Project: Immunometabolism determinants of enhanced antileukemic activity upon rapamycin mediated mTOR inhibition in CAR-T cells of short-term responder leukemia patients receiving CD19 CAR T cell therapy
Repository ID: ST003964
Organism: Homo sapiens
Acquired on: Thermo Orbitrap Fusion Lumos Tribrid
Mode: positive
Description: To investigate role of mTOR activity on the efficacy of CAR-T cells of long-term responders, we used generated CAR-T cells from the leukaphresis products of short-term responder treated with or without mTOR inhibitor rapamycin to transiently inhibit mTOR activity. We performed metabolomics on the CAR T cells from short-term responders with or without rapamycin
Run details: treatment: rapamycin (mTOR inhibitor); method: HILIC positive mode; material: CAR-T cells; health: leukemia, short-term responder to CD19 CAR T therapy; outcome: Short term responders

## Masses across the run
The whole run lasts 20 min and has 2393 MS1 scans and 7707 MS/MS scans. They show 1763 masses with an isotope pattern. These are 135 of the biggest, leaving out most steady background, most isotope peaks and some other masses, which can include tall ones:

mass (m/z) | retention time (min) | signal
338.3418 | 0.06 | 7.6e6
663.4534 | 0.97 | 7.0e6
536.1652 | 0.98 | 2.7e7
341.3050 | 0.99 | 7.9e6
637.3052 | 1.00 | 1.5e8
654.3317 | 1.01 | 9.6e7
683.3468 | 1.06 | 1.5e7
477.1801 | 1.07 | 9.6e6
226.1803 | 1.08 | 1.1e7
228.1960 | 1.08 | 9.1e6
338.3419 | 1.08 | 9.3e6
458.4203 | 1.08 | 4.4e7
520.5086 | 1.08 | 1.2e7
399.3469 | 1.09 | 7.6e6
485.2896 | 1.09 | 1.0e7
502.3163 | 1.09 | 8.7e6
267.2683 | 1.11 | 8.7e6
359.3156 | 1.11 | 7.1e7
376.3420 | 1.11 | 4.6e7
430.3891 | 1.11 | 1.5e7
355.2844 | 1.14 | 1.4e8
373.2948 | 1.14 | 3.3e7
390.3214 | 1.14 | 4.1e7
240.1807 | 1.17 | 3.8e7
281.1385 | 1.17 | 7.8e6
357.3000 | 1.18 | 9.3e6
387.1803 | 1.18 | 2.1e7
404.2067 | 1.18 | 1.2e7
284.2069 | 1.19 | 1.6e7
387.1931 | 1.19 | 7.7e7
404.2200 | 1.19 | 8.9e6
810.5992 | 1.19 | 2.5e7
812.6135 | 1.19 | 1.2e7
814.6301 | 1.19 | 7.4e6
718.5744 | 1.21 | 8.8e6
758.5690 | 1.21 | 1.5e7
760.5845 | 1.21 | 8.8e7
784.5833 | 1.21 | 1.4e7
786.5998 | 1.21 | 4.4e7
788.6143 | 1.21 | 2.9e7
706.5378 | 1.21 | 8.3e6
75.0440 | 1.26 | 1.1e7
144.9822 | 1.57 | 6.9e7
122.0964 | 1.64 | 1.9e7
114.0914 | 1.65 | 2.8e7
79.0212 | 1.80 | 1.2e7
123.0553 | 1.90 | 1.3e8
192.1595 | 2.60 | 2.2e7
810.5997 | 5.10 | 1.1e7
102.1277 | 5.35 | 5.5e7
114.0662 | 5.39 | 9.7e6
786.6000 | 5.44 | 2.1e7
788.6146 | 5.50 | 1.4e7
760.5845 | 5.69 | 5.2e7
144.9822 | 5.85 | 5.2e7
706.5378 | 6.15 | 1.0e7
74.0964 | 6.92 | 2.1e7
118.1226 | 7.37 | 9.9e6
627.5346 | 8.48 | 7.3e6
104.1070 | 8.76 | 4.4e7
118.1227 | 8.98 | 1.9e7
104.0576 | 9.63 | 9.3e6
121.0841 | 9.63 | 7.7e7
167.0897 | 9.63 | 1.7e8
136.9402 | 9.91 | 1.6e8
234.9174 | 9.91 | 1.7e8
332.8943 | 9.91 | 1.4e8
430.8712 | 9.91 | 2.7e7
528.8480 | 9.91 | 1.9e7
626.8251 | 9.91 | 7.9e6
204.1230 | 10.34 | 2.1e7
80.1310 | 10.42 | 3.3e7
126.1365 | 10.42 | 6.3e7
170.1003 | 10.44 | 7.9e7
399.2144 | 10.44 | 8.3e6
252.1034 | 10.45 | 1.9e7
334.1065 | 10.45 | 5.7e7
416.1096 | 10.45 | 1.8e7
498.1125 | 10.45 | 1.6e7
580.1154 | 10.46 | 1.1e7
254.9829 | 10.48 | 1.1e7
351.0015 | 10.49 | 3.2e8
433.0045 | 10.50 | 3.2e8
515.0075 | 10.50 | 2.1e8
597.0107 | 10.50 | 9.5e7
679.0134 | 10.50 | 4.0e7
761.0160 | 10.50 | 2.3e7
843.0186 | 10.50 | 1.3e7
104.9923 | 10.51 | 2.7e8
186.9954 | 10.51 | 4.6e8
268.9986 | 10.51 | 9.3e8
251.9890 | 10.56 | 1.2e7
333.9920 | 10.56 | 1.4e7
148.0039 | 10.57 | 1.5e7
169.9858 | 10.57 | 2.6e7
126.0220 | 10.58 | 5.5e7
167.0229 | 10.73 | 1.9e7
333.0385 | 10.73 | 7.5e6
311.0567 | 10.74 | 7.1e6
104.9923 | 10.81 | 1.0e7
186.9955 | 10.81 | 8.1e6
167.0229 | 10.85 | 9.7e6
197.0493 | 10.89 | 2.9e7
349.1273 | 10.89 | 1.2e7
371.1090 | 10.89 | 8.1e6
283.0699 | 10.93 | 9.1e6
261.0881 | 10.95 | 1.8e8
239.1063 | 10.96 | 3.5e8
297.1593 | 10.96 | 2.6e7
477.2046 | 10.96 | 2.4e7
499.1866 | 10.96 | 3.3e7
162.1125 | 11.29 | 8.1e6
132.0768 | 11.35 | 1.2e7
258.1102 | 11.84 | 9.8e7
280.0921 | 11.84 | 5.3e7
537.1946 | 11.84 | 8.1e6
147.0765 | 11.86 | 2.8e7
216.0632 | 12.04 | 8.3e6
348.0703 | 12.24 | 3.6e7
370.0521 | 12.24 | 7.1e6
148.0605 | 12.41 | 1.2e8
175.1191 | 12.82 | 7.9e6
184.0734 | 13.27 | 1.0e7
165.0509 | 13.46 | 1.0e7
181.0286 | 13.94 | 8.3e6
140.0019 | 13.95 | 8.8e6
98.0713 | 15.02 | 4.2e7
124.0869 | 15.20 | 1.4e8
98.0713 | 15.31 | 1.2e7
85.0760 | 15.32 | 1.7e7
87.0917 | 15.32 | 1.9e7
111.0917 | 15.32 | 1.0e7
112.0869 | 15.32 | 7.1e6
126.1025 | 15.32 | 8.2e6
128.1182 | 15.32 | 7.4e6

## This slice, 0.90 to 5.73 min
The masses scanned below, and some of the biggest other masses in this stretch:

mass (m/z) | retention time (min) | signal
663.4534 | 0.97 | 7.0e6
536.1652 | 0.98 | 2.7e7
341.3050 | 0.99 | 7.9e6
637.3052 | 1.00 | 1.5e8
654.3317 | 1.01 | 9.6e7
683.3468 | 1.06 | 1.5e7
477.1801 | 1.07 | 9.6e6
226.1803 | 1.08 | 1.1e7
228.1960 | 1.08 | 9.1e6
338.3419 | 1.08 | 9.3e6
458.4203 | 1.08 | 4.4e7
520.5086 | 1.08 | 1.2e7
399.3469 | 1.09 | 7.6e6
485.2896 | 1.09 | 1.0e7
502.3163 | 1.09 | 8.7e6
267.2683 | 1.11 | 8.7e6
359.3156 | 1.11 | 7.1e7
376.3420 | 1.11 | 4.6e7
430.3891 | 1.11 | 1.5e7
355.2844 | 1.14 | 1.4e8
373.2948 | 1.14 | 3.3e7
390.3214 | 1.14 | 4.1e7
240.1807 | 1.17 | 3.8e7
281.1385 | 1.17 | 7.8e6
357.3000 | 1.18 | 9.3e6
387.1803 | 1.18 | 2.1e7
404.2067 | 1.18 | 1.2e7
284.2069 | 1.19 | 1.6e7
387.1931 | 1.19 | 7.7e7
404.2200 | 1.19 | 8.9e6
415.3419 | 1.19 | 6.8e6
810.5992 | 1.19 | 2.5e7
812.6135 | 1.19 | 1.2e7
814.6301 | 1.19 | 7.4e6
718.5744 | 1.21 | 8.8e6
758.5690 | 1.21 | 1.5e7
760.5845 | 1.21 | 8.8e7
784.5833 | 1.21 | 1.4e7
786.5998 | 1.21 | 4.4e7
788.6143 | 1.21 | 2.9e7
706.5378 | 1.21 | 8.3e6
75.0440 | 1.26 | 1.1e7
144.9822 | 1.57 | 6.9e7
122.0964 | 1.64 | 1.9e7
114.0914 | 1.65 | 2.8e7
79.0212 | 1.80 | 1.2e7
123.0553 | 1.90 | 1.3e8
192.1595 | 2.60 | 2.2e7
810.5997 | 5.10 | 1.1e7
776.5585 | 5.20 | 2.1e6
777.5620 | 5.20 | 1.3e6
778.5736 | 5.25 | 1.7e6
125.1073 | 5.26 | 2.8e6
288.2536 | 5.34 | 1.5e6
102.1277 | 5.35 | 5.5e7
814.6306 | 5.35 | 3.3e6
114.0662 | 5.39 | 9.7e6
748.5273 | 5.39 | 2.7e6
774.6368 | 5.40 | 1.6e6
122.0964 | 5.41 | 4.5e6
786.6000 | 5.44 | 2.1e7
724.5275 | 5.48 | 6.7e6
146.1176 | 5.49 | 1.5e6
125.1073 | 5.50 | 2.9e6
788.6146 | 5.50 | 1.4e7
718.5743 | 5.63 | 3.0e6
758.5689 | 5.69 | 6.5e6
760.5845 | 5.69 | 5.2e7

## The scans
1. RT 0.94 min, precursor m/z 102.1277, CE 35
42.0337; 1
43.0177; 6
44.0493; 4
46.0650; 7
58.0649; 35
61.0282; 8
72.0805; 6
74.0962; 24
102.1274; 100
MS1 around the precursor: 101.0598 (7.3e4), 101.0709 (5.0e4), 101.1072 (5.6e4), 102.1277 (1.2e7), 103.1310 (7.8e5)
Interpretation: The ion is C6H16N+. (p = 1.00).
Peak formulas, by exact mass: m/z 44.0493 C2H6N+ loss of C4H10 | m/z 46.0650 C2H8N+ loss of C4H8 | m/z 58.0649 C3H8N+ loss of C3H8 | m/z 72.0805 C4H10N+ loss of C2H6 | m/z 74.0962 C4H12N+ loss of C2H4 | m/z 102.1274 C6H16N+ precursor

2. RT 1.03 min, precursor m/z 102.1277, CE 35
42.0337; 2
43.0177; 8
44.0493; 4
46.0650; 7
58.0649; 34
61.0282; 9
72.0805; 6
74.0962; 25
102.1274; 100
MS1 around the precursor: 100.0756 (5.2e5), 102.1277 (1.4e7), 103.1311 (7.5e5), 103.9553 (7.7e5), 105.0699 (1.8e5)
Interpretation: The ion is C6H16N+. (p = 1.00). Class: Organonitrogen compounds.
Peak formulas, by exact mass: m/z 44.0493 C2H6N+ loss of C4H10 | m/z 46.0650 C2H8N+ loss of C4H8 | m/z 58.0649 C3H8N+ loss of C3H8 | m/z 72.0805 C4H10N+ loss of C2H6 | m/z 74.0962 C4H12N+ loss of C2H4 | m/z 102.1274 C6H16N+ precursor

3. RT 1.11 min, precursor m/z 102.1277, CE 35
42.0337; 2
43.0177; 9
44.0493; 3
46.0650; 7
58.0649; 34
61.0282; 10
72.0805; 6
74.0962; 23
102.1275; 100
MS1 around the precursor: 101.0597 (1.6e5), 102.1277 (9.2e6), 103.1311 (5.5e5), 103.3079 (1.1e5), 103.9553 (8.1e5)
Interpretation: Likely Triethylamine, CCN(CC)CC (C6H15N, [M+H]+). (p = 0.82).
Peak formulas, by exact mass: m/z 44.0493 C2H6N+ loss of C4H10 | m/z 46.0650 C2H8N+ loss of C4H8 | m/z 58.0649 C3H8N+ loss of C3H8 | m/z 72.0805 C4H10N+ loss of C2H6 | m/z 74.0962 C4H12N+ loss of C2H4 | m/z 102.1275 C6H16N+ precursor
Structure candidates for C6H15N [M+H]+, most likely first: Triethylamine, CCN(CC)CC (0.82) | none of these (0.18)

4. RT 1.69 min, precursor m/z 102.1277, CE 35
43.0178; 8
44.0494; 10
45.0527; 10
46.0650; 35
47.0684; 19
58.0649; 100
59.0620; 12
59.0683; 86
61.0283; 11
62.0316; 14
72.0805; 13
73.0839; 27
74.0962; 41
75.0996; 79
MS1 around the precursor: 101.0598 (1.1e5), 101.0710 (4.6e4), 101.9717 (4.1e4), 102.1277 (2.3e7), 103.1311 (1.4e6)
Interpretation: Likely Triethylamine, CCN(CC)CC (C6H15N, [M+H]+). Some main peaks are unassigned, so the spectrum may be mixed.

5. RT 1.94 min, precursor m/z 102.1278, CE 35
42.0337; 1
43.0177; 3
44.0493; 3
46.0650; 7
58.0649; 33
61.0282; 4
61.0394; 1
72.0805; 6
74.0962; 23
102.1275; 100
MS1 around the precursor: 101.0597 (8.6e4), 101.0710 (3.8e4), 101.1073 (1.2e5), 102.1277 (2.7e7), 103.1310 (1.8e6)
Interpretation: The ion is C6H16N+. (p = 1.00).
Peak formulas, by exact mass: m/z 44.0493 C2H6N+ loss of C4H10 | m/z 46.0650 C2H8N+ loss of C4H8 | m/z 58.0649 C3H8N+ loss of C3H8 | m/z 72.0805 C4H10N+ loss of C2H6 | m/z 74.0962 C4H12N+ loss of C2H4 | m/z 102.1275 C6H16N+ precursor

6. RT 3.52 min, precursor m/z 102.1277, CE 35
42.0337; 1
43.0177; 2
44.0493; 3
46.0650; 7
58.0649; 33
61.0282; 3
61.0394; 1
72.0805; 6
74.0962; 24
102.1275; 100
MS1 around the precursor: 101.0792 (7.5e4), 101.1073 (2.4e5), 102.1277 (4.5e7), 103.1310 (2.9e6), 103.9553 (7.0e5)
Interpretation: The ion is C6H16N+. (p = 1.00).
Peak formulas, by exact mass: m/z 44.0493 C2H6N+ loss of C4H10 | m/z 46.0650 C2H8N+ loss of C4H8 | m/z 58.0649 C3H8N+ loss of C3H8 | m/z 72.0805 C4H10N+ loss of C2H6 | m/z 74.0962 C4H12N+ loss of C2H4 | m/z 102.1275 C6H16N+ precursor

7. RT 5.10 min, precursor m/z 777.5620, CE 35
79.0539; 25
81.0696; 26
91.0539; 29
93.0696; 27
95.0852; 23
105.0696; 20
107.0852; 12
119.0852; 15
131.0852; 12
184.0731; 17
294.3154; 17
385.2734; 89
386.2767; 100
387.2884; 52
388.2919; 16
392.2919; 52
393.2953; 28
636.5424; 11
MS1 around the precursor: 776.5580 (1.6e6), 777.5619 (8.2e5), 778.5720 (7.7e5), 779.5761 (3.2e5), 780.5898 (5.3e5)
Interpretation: The ion is C45H79NO7P+. (p = 0.98) Class: Glycerophospholipids. What was isolated is the M+1 isotope of that ion.

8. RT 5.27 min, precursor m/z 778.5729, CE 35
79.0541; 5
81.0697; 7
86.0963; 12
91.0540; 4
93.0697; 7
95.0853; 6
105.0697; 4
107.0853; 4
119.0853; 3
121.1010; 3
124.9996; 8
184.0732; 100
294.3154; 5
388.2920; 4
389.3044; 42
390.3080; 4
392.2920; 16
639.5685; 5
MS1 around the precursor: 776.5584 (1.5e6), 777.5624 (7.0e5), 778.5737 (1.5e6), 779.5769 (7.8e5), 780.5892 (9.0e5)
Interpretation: Ion formula probably C45H81NO7P+. (p = 0.68).
Peak formulas, by exact mass: m/z 79.0541 C6H7+ | m/z 81.0697 C6H9+ | m/z 86.0963 C5H12N+ | m/z 91.0540 C7H7+ | m/z 93.0697 C7H9+ | m/z 95.0853 C7H11+ | m/z 105.0697 C8H9+ | m/z 124.9996 C2H6O4P+ | m/z 184.0732 C5H15NO4P+ | m/z 294.3154 C20H40N+ | m/z 389.3044 C25H41O3+ | m/z 392.2920 C20H43NO4P+ | m/z 639.5685 C43H75O3+

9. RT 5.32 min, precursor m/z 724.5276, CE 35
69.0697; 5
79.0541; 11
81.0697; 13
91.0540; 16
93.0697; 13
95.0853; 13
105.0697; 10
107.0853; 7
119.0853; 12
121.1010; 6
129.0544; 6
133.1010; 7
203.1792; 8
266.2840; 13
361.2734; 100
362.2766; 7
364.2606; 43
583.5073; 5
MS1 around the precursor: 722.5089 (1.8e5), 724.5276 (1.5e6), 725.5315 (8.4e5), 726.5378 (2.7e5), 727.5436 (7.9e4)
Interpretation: [M+H]+ of PE O-36:5, C41H74NO7P. (p = 0.98).
Peak formulas, by exact mass: m/z 69.0697 C5H9+ | m/z 79.0541 C6H7+ | m/z 81.0697 C6H9+ | m/z 91.0540 C7H7+ | m/z 93.0697 C7H9+ | m/z 95.0853 C7H11+ | m/z 105.0697 C8H9+ | m/z 107.0853 C8H11+ | m/z 119.0853 C9H11+ | m/z 121.1010 C9H13+ | m/z 129.0544 C6H9O3+ | m/z 133.1010 C10H13+ | m/z 203.1792 C15H23+ | m/z 266.2840 C18H36N+ | m/z 361.2734 C23H37O3+ | m/z 364.2606 C18H39NO4P+ | m/z 583.5073 C39H67O3+

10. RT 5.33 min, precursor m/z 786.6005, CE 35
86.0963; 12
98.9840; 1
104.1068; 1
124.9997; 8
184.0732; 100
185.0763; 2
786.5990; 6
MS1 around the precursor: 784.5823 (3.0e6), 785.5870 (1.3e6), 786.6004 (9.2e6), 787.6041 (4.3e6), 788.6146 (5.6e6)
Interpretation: Level 3: PC 36:2 | C44H84NO8P | [M+H]+.
Peak formulas, by exact mass: m/z 86.0963 C5H12N+ | m/z 124.9997 C2H6O4P+ | m/z 184.0732 C5H15NO4P+ | m/z 786.5990 C44H85NO8P+ precursor

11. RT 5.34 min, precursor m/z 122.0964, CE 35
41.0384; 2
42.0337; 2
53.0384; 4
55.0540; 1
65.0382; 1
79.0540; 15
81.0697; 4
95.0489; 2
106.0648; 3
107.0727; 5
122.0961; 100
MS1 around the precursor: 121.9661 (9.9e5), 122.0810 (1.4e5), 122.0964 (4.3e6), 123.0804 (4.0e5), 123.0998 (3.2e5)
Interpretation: Ion C8H12N+, likely [M+H]+ of C8H11N; structure open. (p = 0.97).
Peak formulas, by exact mass: m/z 41.0384 C3H5+ loss of C5H7N | m/z 42.0337 C2H4N+ loss of C6H8 | m/z 53.0384 C4H5+ loss of C4H7N | m/z 65.0382 C5H5+ loss of C3H7N | m/z 79.0540 C6H7+ loss of C2H5N | m/z 81.0697 C6H9+ loss of C2H3N | m/z 106.0648 C7H8N+ loss of CH4 | m/z 107.0727 C7H9N+• | m/z 122.0961 C8H12N+ precursor
Structure candidates for C8H11N [M+H]+, most likely first: 2,4,6-Trimethylpyridine, Cc1cc(C)nc(C)c1 (0.47) | 2,3,6-trimethylpyridine, Cc1ccc(C)c(C)n1 (0.15) | none of these (0.38)

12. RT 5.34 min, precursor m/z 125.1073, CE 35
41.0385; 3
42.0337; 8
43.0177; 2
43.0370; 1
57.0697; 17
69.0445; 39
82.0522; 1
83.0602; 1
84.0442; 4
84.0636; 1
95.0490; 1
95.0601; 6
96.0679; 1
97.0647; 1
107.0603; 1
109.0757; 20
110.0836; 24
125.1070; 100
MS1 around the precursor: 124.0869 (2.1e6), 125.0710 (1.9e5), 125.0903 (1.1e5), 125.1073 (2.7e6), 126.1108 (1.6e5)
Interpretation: The ion is C7H13N2+. (p = 1.00).
Peak formulas, by exact mass: m/z 41.0385 C3H5+ loss of C4H8N2 | m/z 42.0337 C2H4N+ loss of C5H9N | m/z 57.0697 C4H9+ loss of C3H4N2 | m/z 69.0445 C3H5N2+ loss of C4H8 | m/z 95.0601 C5H7N2+ loss of C2H6 | m/z 109.0757 C6H9N2+ loss of CH4 | m/z 125.1070 C7H13N2+ precursor

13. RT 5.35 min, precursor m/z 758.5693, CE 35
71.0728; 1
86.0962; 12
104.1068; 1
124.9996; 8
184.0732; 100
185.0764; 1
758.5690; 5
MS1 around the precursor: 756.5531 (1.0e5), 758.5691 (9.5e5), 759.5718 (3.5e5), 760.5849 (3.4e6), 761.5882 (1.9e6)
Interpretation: Lipid: PC 34:2 (C42H80NO8P, [M+H]+).
Peak formulas, by exact mass: m/z 86.0962 C5H12N+ | m/z 124.9996 C2H6O4P+ | m/z 184.0732 C5H15NO4P+ | m/z 758.5690 C42H81NO8P+ precursor

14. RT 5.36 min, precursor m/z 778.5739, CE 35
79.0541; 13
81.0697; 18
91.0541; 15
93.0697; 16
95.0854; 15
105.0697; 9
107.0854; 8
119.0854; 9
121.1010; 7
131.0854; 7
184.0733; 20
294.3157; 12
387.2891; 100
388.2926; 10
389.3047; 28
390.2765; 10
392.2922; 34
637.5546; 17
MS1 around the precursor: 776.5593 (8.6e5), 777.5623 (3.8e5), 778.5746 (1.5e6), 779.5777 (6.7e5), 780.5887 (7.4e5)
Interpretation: The ion is C45H81NO7P+. (p = 0.99). Class: Glycerophospholipids.
Peak formulas, by exact mass: m/z 79.0541 C6H7+ | m/z 81.0697 C6H9+ | m/z 91.0541 C7H7+ | m/z 93.0697 C7H9+ | m/z 95.0854 C7H11+ | m/z 105.0697 C8H9+ | m/z 107.0854 C8H11+ | m/z 119.0854 C9H11+ | m/z 121.1010 C9H13+ | m/z 131.0854 C10H11+ | m/z 184.0733 C5H15NO4P+ | m/z 294.3157 C20H40N+ | m/z 387.2891 C25H39O3+ | m/z 389.3047 C25H41O3+ | m/z 390.2765 C20H41NO4P+ | m/z 392.2922 C20H43NO4P+ | m/z 637.5546 C43H73O3+

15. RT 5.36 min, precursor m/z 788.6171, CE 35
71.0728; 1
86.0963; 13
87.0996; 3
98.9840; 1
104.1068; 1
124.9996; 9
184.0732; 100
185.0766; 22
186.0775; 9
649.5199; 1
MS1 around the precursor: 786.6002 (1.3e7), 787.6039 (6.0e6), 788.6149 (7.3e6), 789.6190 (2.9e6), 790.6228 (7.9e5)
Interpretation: Lipid: PC 36:1 (C44H86NO8P, [M+H]+).
Peak formulas, by exact mass: m/z 86.0963 C5H12N+ | m/z 124.9996 C2H6O4P+ | m/z 184.0732 C5H15NO4P+

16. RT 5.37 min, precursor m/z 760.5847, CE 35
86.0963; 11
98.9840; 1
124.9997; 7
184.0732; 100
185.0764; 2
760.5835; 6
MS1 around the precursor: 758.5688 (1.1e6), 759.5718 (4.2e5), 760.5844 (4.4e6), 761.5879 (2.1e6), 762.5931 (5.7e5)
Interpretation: Lipid: PC 34:1 (C42H82NO8P, [M+H]+).
Peak formulas, by exact mass: m/z 86.0963 C5H12N+ | m/z 124.9997 C2H6O4P+ | m/z 184.0732 C5H15NO4P+ | m/z 760.5835 C42H83NO8P+ precursor

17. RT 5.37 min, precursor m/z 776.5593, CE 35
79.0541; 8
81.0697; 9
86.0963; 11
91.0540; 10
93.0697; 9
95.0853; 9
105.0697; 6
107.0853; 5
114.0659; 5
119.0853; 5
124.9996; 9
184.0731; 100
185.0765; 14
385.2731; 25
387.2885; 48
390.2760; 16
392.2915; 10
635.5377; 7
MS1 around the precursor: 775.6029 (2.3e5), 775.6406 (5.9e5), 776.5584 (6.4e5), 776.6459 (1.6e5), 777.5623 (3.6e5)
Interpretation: The ion is C45H79NO7P+. (p = 1.00).
Peak formulas, by exact mass: m/z 79.0541 C6H7+ | m/z 81.0697 C6H9+ | m/z 86.0963 C5H12N+ | m/z 91.0540 C7H7+ | m/z 93.0697 C7H9+ | m/z 95.0853 C7H11+ | m/z 105.0697 C8H9+ | m/z 107.0853 C8H11+ | m/z 119.0853 C9H11+ | m/z 124.9996 C2H6O4P+ | m/z 184.0731 C5H15NO4P+ | m/z 385.2731 C25H37O3+ | m/z 387.2885 C25H39O3+ | m/z 390.2760 C20H41NO4P+ | m/z 392.2915 C20H43NO4P+ | m/z 635.5377 C43H71O3+

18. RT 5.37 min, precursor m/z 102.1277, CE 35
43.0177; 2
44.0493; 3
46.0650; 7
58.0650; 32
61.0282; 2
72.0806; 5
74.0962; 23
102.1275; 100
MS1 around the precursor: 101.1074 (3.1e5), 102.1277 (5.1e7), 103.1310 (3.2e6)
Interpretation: The ion is C6H16N+. (p = 1.00).
Peak formulas, by exact mass: m/z 44.0493 C2H6N+ loss of C4H10 | m/z 46.0650 C2H8N+ loss of C4H8 | m/z 58.0650 C3H8N+ loss of C3H8 | m/z 72.0806 C4H10N+ loss of C2H6 | m/z 74.0962 C4H12N+ loss of C2H4 | m/z 102.1275 C6H16N+ precursor

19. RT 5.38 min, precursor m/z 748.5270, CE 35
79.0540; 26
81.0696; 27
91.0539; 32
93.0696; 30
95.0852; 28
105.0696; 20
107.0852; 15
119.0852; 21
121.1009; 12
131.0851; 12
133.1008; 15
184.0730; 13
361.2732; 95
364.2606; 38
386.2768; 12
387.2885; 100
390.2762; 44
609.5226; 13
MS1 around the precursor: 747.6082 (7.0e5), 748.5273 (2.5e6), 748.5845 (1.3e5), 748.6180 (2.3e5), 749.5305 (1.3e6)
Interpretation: The ion is C43H75NO7P+. (p = 0.95).
Peak formulas, by exact mass: m/z 79.0540 C6H7+ | m/z 81.0696 C6H9+ | m/z 91.0539 C7H7+ | m/z 93.0696 C7H9+ | m/z 95.0852 C7H11+ | m/z 105.0696 C8H9+ | m/z 107.0852 C8H11+ | m/z 119.0852 C9H11+ | m/z 121.1009 C9H13+ | m/z 131.0851 C10H11+ | m/z 133.1008 C10H13+ | m/z 184.0730 C5H15NO4P+ | m/z 361.2732 C23H37O3+ | m/z 364.2606 C18H39NO4P+ | m/z 387.2885 C25H39O3+ | m/z 390.2762 C20H41NO4P+ | m/z 609.5226 C41H69O3+

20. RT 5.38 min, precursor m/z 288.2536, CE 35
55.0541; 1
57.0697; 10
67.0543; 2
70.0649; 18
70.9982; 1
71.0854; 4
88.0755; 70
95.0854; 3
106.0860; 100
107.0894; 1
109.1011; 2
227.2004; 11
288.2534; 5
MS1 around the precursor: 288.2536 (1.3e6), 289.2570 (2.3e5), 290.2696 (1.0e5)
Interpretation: Neutral formula C16H33NO3 ([M+H]+); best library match Lauryl diethanolamide, SMILES CCCCCCCCCCCC(=O)N(CCO)CCO. Branching and double-bond position are not determined by this spectrum.
Peak formulas, by exact mass: m/z 55.0541 C4H7+ | m/z 57.0697 C4H9+ | m/z 67.0543 C5H7+ | m/z 70.0649 C4H8N+ | m/z 71.0854 C5H11+ | m/z 88.0755 C4H10NO+ | m/z 95.0854 C7H11+ | m/z 106.0860 C4H12NO2+ | m/z 109.1011 C8H13+ | m/z 227.2004 C14H27O2+ loss of C2H7NO | m/z 288.2534 C16H34NO3+ precursor

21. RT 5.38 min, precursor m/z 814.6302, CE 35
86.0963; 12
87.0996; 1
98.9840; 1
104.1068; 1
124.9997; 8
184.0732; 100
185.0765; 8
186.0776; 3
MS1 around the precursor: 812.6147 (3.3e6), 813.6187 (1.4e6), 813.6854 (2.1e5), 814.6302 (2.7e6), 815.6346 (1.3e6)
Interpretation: Fragments are those of a phosphatidylcholine. Mass fits PC 38:2, C46H88NO8P, as [M+H]+.
Peak formulas, by exact mass: m/z 86.0963 C5H12N+ | m/z 124.9997 C2H6O4P+ | m/z 184.0732 C5H15NO4P+

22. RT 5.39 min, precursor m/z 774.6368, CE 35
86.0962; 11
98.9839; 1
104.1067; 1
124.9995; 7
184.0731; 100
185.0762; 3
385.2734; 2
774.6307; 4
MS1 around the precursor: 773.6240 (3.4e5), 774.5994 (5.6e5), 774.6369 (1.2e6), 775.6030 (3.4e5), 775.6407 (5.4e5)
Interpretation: [M+H]+ of PC O-36:1, C44H88NO7P (rule-based lipid annotation).
Peak formulas, by exact mass: m/z 86.0962 C5H12N+ | m/z 124.9995 C2H6O4P+ | m/z 184.0731 C5H15NO4P+ | m/z 774.6307 C44H89NO7P+ precursor

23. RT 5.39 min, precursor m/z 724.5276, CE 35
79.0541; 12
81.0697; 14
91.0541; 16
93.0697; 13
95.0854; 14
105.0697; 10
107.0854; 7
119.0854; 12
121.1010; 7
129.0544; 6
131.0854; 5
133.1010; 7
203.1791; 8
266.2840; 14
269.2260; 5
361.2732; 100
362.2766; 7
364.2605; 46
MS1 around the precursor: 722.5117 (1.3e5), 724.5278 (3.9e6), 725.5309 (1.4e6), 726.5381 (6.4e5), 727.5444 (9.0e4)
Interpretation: Ion C41H75NO7P+, likely [M+H]+ of C41H74NO7P; structure open. (p = 0.99).
Peak formulas, by exact mass: m/z 79.0541 C6H7+ | m/z 81.0697 C6H9+ | m/z 91.0541 C7H7+ | m/z 93.0697 C7H9+ | m/z 95.0854 C7H11+ | m/z 105.0697 C8H9+ | m/z 107.0854 C8H11+ | m/z 119.0854 C9H11+ | m/z 121.1010 C9H13+ | m/z 129.0544 C6H9O3+ | m/z 131.0854 C10H11+ | m/z 133.1010 C10H13+ | m/z 203.1791 C15H23+ | m/z 266.2840 C18H36N+ | m/z 269.2260 C20H29+ | m/z 361.2732 C23H37O3+ | m/z 364.2605 C18H39NO4P+

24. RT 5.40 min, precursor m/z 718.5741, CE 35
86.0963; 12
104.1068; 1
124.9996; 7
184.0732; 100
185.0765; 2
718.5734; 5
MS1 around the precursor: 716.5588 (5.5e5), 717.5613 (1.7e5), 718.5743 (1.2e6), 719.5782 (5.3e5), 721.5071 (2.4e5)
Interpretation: ether phosphatidylcholine; PC O-32:1; C40H80NO7P; [M+H]+.
Peak formulas, by exact mass: m/z 86.0963 C5H12N+ | m/z 124.9996 C2H6O4P+ | m/z 184.0732 C5H15NO4P+ | m/z 718.5734 C40H81NO7P+ precursor

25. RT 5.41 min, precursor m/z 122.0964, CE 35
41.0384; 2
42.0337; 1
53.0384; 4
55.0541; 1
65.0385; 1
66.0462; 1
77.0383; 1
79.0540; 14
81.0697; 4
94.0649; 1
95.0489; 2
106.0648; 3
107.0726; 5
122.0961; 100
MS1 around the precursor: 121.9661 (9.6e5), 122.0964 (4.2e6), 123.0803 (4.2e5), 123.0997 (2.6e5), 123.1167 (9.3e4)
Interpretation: The ion is C8H12N+. (p = 1.00).
Peak formulas, by exact mass: m/z 41.0384 C3H5+ loss of C5H7N | m/z 42.0337 C2H4N+ loss of C6H8 | m/z 53.0384 C4H5+ loss of C4H7N | m/z 55.0541 C4H7+ loss of C4H5N | m/z 65.0385 C5H5+ loss of C3H7N | m/z 77.0383 C6H5+ loss of C2H7N | m/z 79.0540 C6H7+ loss of C2H5N | m/z 81.0697 C6H9+ loss of C2H3N | m/z 94.0649 C6H8N+ loss of C2H4 | m/z 106.0648 C7H8N+ loss of CH4 | m/z 107.0726 C7H9N+• | m/z 122.0961 C8H12N+ precursor

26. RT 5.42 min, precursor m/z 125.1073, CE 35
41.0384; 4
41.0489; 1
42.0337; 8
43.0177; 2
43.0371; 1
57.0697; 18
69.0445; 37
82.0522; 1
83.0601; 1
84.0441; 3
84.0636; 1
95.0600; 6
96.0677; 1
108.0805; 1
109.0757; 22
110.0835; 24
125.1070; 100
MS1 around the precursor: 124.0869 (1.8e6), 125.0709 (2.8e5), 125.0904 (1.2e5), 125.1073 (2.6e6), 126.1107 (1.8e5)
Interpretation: The ion is C7H13N2+. (p = 1.00). Class: Azoles.
Peak formulas, by exact mass: m/z 41.0384 C3H5+ loss of C4H8N2 | m/z 42.0337 C2H4N+ loss of C5H9N | m/z 57.0697 C4H9+ loss of C3H4N2 | m/z 69.0445 C3H5N2+ loss of C4H8 | m/z 95.0600 C5H7N2+ loss of C2H6 | m/z 109.0757 C6H9N2+ loss of CH4 | m/z 125.1070 C7H13N2+ precursor

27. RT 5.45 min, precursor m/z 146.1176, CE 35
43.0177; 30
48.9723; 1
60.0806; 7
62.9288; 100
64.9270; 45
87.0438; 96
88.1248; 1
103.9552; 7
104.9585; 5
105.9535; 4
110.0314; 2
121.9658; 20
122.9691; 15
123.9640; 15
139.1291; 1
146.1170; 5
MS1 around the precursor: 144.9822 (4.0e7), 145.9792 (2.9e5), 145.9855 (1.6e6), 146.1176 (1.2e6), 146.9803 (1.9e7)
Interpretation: Ion formula probably C7H16NO2+. This spectrum alone may not be enough to confirm it. Some main peaks are unassigned, so the spectrum may be mixed. The spectrum may be mixed.

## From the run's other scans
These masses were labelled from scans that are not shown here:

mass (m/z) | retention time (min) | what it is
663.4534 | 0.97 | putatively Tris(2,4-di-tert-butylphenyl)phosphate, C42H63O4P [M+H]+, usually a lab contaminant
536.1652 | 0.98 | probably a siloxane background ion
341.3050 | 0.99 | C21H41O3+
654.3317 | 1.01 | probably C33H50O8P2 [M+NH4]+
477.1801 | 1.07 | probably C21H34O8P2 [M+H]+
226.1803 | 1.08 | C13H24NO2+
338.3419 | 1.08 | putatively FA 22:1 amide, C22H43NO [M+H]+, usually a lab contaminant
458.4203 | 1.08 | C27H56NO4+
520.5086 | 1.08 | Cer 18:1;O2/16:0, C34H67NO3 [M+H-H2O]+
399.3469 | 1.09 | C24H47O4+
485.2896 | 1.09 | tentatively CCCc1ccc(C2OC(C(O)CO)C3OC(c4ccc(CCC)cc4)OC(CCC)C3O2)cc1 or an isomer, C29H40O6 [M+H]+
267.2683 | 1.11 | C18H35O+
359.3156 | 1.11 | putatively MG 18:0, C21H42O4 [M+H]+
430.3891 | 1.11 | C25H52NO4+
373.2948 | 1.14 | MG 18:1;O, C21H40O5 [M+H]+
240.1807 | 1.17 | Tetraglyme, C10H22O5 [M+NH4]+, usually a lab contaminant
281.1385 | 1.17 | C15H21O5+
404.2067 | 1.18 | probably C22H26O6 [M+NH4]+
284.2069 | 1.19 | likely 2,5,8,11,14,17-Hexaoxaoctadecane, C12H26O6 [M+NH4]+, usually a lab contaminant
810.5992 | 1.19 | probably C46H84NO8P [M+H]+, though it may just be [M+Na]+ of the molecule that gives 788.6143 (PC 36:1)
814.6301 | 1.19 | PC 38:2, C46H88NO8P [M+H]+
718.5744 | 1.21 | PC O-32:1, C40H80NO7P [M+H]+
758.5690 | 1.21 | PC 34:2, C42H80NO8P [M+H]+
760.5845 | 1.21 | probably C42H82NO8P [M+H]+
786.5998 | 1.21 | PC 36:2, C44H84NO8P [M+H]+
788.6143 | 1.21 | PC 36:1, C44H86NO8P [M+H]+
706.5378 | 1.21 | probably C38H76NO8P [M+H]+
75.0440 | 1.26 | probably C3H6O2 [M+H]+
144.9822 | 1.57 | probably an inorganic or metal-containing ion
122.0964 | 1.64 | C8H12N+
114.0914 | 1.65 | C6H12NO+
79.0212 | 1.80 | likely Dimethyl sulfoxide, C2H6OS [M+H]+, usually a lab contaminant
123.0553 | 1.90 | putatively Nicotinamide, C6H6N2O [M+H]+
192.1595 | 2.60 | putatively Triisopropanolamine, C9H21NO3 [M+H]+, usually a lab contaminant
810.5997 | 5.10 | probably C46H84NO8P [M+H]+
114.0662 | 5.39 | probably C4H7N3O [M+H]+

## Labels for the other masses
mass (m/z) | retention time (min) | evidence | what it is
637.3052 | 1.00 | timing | probably [M+H]+ of the molecule that gives 654.3317 (C33H50O8P2)
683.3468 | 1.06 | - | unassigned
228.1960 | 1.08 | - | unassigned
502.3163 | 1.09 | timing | probably [M+NH4]+ of the molecule that gives 485.2896 (C29H40O6)
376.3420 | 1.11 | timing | probably [M+NH4]+ of the molecule that gives 359.3156 (putatively MG 18:0)
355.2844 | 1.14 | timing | probably [M+H-H2O]+ of the molecule that gives 373.2948 (MG 18:1;O)
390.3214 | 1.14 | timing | probably [M+NH4]+ of the molecule that gives 373.2948 (MG 18:1;O)
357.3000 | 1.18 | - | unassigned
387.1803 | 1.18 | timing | probably [M+H]+ of the molecule that gives 404.2067 (C22H26O6)
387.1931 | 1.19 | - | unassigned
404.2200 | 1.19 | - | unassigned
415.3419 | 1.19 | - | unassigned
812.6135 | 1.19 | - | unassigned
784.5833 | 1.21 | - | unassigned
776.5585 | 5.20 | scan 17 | C45H79NO7P+
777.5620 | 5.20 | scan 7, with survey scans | probably an isotope peak of 776.5585
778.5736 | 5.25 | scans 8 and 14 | tentatively C45H81NO7P+
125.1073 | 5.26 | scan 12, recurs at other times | C7H13N2+ (perhaps background, or a peak's tail)
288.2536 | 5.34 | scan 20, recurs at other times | putatively Lauryl diethanolamide or an isomer, C16H33NO3 [M+H]+, usually a lab contaminant (perhaps background, or a peak's tail)
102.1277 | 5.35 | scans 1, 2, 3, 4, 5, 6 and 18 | likely Triethylamine, C6H15N [M+H]+, usually a lab contaminant
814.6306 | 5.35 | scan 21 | PC 38:2, C46H88NO8P [M+H]+
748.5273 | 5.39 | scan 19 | C43H75NO7P+
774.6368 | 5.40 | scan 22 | PC O-36:1, C44H88NO7P [M+H]+
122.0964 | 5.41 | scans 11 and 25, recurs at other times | probably C8H11N [M+H]+ (perhaps background, or a peak's tail)
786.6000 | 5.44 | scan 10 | PC 36:2, C44H84NO8P [M+H]+
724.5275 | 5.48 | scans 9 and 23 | PE O-36:5, C41H74NO7P [M+H]+
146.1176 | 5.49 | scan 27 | tentatively C7H16NO2+ (the spectrum may be mixed)
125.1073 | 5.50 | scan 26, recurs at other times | C7H13N2+ (perhaps background, or a peak's tail)
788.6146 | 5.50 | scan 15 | PC 36:1, C44H86NO8P [M+H]+
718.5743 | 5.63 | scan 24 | PC O-32:1, C40H80NO7P [M+H]+
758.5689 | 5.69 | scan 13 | PC 34:2, C42H80NO8P [M+H]+
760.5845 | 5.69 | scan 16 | PC 34:1, C42H82NO8P [M+H]+

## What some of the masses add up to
- At 1.01 min, 2 masses probably come from one molecule, C33H50O8P2: 654.3317 [M+NH4]+ and 637.3052 [M+H]+.
- At 1.09 min, 2 masses probably come from one molecule, tentatively CCCc1ccc(C2OC(C(O)CO)C3OC(c4ccc(CCC)cc4)OC(CCC)C3O2)cc1 or an isomer (C29H40O6): 485.2896 [M+H]+ and 502.3163 [M+NH4]+.
- At 1.11 min, 2 masses probably come from one molecule, putatively MG 18:0 (C21H42O4): 359.3156 [M+H]+ and 376.3420 [M+NH4]+.
- At 1.14 min, 3 masses probably come from one molecule, MG 18:1;O (C21H40O5): 373.2948 [M+H]+, 390.3214 [M+NH4]+ and 355.2844 [M+H-H2O]+.
- At 1.18 min, 2 masses probably come from one molecule, C22H26O6: 404.2067 [M+NH4]+ and 387.1803 [M+H]+.